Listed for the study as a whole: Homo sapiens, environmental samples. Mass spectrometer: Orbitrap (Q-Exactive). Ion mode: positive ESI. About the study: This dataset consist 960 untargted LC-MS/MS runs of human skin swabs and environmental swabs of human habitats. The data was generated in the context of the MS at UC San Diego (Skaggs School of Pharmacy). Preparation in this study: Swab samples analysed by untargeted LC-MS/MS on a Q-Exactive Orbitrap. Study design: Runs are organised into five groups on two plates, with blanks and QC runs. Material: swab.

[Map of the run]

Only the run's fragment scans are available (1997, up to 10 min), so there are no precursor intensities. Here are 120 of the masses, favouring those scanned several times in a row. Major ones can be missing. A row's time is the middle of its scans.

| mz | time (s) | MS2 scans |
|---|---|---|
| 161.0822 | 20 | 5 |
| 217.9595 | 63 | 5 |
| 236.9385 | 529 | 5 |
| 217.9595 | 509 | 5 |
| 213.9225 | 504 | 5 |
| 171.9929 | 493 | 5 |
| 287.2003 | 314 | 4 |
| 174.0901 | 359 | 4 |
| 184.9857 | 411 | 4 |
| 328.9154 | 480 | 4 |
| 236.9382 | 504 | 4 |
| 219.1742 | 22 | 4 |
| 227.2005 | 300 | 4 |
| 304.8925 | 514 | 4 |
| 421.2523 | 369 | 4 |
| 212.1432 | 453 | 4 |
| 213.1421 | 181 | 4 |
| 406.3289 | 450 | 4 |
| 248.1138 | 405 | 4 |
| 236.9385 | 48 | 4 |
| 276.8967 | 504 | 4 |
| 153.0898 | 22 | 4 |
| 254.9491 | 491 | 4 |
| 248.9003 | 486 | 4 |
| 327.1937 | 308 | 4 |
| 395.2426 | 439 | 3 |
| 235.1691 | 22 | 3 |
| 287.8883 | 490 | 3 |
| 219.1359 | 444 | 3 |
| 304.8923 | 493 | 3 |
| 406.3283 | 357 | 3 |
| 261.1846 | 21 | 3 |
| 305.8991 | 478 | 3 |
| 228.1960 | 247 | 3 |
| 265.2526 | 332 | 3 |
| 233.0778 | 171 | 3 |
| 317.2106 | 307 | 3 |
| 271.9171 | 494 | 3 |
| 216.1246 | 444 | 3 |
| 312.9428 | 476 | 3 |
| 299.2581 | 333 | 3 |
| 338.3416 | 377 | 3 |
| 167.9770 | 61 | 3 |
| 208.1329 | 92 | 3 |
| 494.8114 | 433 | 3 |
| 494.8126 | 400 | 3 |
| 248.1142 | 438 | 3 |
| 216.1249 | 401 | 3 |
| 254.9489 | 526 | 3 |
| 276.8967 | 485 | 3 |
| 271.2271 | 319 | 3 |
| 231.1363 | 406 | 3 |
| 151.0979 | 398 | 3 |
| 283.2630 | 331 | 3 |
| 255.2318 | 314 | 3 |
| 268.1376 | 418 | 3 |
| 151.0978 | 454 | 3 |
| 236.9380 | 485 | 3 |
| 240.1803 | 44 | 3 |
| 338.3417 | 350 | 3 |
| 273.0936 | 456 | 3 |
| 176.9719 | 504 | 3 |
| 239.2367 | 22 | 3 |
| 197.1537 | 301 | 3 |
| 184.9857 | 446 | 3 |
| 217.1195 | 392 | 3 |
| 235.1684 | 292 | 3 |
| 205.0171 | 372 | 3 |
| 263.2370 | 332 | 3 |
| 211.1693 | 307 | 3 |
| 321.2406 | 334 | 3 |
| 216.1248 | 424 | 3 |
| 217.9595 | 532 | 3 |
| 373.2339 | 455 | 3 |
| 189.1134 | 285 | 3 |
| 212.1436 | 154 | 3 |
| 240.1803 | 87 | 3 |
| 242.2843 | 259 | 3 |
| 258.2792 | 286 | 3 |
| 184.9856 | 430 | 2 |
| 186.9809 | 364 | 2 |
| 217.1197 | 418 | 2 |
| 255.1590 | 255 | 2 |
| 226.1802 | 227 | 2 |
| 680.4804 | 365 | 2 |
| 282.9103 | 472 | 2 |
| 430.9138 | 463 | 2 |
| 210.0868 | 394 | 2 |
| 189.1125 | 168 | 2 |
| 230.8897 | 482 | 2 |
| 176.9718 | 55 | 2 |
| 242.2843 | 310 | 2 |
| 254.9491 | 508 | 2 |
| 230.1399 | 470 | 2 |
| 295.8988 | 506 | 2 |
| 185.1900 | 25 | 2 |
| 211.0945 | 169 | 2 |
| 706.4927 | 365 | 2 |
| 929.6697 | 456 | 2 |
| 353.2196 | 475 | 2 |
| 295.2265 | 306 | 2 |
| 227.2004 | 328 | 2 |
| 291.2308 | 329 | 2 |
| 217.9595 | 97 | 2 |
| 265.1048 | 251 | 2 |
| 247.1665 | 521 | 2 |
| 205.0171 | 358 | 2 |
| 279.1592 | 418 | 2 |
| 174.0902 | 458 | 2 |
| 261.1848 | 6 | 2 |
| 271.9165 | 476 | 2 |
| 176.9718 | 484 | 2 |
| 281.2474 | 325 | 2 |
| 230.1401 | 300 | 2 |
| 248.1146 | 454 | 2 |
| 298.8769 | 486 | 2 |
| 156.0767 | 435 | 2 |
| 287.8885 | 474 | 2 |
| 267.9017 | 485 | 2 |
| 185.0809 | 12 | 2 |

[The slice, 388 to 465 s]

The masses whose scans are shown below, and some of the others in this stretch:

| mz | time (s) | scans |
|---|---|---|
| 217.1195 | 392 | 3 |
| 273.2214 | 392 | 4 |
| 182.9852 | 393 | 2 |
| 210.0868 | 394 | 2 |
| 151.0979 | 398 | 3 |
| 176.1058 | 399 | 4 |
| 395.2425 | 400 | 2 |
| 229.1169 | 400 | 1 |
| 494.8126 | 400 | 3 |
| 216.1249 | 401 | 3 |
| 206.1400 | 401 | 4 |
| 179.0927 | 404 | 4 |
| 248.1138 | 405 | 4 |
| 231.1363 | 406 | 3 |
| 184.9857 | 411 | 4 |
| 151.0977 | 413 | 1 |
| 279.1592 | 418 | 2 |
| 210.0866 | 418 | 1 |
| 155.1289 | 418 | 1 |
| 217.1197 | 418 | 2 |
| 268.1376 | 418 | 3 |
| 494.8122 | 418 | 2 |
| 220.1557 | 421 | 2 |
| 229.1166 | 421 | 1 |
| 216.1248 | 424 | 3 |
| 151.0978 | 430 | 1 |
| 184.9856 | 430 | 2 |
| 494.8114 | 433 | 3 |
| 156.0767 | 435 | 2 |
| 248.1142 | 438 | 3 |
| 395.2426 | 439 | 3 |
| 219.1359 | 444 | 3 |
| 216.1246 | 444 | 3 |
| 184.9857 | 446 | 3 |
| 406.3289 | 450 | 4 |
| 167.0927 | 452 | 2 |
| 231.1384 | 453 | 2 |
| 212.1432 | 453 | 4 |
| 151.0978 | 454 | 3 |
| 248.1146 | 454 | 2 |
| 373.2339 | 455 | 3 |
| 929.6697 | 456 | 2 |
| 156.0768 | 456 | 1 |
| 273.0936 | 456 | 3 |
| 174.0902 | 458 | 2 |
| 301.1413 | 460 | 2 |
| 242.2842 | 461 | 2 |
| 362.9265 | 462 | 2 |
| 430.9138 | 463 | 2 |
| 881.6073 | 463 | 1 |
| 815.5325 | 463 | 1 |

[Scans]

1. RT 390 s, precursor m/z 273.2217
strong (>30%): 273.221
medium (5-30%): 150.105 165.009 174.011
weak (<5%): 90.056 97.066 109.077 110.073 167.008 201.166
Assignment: Best ion formula, uncertain: C19H29O+. This scan alone may not settle the call.

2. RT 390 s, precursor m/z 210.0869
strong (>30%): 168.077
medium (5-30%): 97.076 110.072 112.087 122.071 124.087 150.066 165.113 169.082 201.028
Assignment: Precursor loses C2H2O to 168.077, C2H4O2 to 150.066, C3H2O3 to 124.087. Best ion formula, uncertain: C9H12N3O3+.

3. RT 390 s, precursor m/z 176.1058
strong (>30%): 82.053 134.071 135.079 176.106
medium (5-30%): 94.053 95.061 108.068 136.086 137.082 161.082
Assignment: Fragments with one fitting formula: 134.071 C7H8N3+. Formula: undetermined. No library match.

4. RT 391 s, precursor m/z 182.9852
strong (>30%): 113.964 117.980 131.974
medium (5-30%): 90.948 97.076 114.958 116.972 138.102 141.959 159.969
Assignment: Likely inorganic or metal-containing ion.

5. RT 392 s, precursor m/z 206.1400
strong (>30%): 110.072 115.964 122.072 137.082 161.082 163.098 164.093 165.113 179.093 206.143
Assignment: Precursor loses C3H6 to 164.093, C2H7N to 161.082. Fragments with one fitting formula: 122.072 C6H8N3+, 110.072 C5H8N3+. Possible markers: 110.072 (histidine immonium). Formula: undetermined. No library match.

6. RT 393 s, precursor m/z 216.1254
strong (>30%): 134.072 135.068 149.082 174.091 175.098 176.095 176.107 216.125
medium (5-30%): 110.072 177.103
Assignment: Best ion formula, uncertain: C11H14N5+. This spectrum alone may not be enough to confirm it.

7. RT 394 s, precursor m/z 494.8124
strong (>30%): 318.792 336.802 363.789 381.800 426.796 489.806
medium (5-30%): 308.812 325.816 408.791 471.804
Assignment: Likely inorganic or metal-containing ion.

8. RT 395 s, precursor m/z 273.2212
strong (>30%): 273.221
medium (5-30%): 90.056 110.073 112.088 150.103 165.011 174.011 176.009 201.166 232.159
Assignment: Best ion formula, uncertain: C19H29O+. This scan alone may not settle the call.

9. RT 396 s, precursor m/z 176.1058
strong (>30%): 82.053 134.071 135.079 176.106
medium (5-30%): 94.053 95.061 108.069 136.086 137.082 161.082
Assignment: Fragments with one fitting formula: 134.071 C7H8N3+. Formula: undetermined. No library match.

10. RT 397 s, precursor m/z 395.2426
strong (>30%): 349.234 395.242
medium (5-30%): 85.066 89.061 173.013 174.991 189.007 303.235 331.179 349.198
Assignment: Formula: undetermined. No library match.

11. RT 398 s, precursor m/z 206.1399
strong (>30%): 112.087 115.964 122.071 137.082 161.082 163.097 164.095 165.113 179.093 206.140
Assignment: Precursor loses C2H7N to 161.082. Best ion formula, uncertain: C10H16N5+.

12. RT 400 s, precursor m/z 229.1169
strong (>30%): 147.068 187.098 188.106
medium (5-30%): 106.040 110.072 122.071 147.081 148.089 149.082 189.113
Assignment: Fragments with one fitting formula: 122.071 C6H8N3+, 110.072 C5H8N3+. Formula: undetermined. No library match.

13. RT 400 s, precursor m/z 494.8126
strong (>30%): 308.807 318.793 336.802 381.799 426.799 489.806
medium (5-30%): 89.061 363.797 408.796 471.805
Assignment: Likely inorganic or metal-containing ion.

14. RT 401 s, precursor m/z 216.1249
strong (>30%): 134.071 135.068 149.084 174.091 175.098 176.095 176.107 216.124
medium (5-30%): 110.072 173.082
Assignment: Best ion formula, uncertain: C11H14N5+. This spectrum alone may not be enough to confirm it.

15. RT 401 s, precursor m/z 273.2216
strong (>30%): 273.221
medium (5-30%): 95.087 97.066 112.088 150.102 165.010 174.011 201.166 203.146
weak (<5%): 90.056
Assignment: Best ion formula, uncertain: C19H29O+. This scan alone may not settle the call.

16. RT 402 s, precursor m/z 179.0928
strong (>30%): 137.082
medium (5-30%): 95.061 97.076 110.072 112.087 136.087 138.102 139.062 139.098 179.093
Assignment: Precursor loses C2H2O to 137.082, HNCO to 136.087. Likely formula C8H10N4O ([M+H]+, ion C8H11N4O+).

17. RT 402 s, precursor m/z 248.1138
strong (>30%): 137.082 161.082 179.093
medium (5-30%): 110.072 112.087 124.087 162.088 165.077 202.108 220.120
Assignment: Precursor loses CO to 220.120. Fragments with one fitting formula: 124.087 C6H10N3+, 112.087 C5H10N3+, 110.072 C5H8N3+. Formula candidates: C11H14N5O2+, score 0.79. If right, neutral C11H13N5O2, [M+H]+. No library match.

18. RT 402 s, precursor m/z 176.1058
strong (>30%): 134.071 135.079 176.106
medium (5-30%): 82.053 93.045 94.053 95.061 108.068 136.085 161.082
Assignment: Fragments with one fitting formula: 134.071 C7H8N3+. Formula: undetermined. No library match.

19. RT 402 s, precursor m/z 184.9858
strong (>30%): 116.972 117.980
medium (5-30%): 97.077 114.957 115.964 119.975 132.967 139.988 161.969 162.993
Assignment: Likely inorganic or metal-containing ion.

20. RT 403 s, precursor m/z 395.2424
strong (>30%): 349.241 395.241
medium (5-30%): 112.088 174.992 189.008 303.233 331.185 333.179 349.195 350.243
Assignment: Best ion formula, uncertain: C20H36NaO6+. This scan alone may not settle the call.

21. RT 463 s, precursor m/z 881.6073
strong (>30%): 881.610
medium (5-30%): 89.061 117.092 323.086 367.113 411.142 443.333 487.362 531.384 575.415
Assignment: Fragments with one fitting formula: 117.092 C6H13O2+, 89.061 C4H9O2+. Possible markers: 89.061 (polyethylene glycol unit). Formula: undetermined. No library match.

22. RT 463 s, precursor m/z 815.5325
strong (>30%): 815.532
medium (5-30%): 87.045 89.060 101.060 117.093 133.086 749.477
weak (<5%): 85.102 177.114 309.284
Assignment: Fragments with one fitting formula: 101.060 C5H9O2+, 89.060 C4H9O2+. Possible markers: 89.060 (polyethylene glycol unit). Formula: undetermined. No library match.

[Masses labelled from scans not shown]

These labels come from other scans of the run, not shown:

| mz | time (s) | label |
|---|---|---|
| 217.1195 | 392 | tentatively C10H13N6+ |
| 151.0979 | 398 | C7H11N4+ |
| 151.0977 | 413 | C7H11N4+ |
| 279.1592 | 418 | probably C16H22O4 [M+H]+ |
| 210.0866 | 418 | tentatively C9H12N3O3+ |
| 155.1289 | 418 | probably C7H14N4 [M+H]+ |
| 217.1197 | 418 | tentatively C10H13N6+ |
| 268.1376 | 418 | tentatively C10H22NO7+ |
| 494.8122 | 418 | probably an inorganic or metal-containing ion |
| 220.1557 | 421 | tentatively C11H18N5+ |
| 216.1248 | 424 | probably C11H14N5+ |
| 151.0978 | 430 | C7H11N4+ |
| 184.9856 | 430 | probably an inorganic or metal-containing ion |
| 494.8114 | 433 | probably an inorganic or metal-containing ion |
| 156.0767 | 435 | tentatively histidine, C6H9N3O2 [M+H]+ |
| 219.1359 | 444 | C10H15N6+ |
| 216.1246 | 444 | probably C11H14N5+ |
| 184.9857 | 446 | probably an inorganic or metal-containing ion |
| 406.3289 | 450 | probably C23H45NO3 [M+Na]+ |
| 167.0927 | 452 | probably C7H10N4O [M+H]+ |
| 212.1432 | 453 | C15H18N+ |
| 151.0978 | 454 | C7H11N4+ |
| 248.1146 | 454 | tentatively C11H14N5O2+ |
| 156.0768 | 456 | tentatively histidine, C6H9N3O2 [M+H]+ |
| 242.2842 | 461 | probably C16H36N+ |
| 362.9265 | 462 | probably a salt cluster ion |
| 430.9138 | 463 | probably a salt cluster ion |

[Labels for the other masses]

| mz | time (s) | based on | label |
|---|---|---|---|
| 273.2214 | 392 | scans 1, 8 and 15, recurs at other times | tentatively C19H29O+ (perhaps background, or a peak's tail) |
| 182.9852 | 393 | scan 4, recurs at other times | probably an inorganic or metal-containing ion (perhaps background, or a peak's tail) |
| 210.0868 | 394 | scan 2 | tentatively C9H12N3O3+ |
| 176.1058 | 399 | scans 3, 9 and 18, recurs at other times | unknown (perhaps background, or a peak's tail) |
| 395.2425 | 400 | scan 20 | tentatively C20H36NaO6+ |
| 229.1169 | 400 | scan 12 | unknown |
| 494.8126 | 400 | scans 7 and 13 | probably an inorganic or metal-containing ion |
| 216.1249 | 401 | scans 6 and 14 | tentatively C11H14N5+ |
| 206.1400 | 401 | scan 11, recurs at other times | tentatively C10H16N5+ (perhaps background, or a peak's tail) |
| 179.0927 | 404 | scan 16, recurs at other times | probably C8H10N4O [M+H]+ (perhaps background, or a peak's tail) |
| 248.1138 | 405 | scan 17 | unknown |
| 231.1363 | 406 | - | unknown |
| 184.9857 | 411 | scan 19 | probably an inorganic or metal-containing ion |
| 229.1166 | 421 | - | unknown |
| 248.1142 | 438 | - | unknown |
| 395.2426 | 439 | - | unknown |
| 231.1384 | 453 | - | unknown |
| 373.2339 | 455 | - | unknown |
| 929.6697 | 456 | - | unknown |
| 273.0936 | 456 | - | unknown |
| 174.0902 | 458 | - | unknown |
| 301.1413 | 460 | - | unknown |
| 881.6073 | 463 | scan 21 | unknown |
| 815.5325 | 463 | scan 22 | unknown |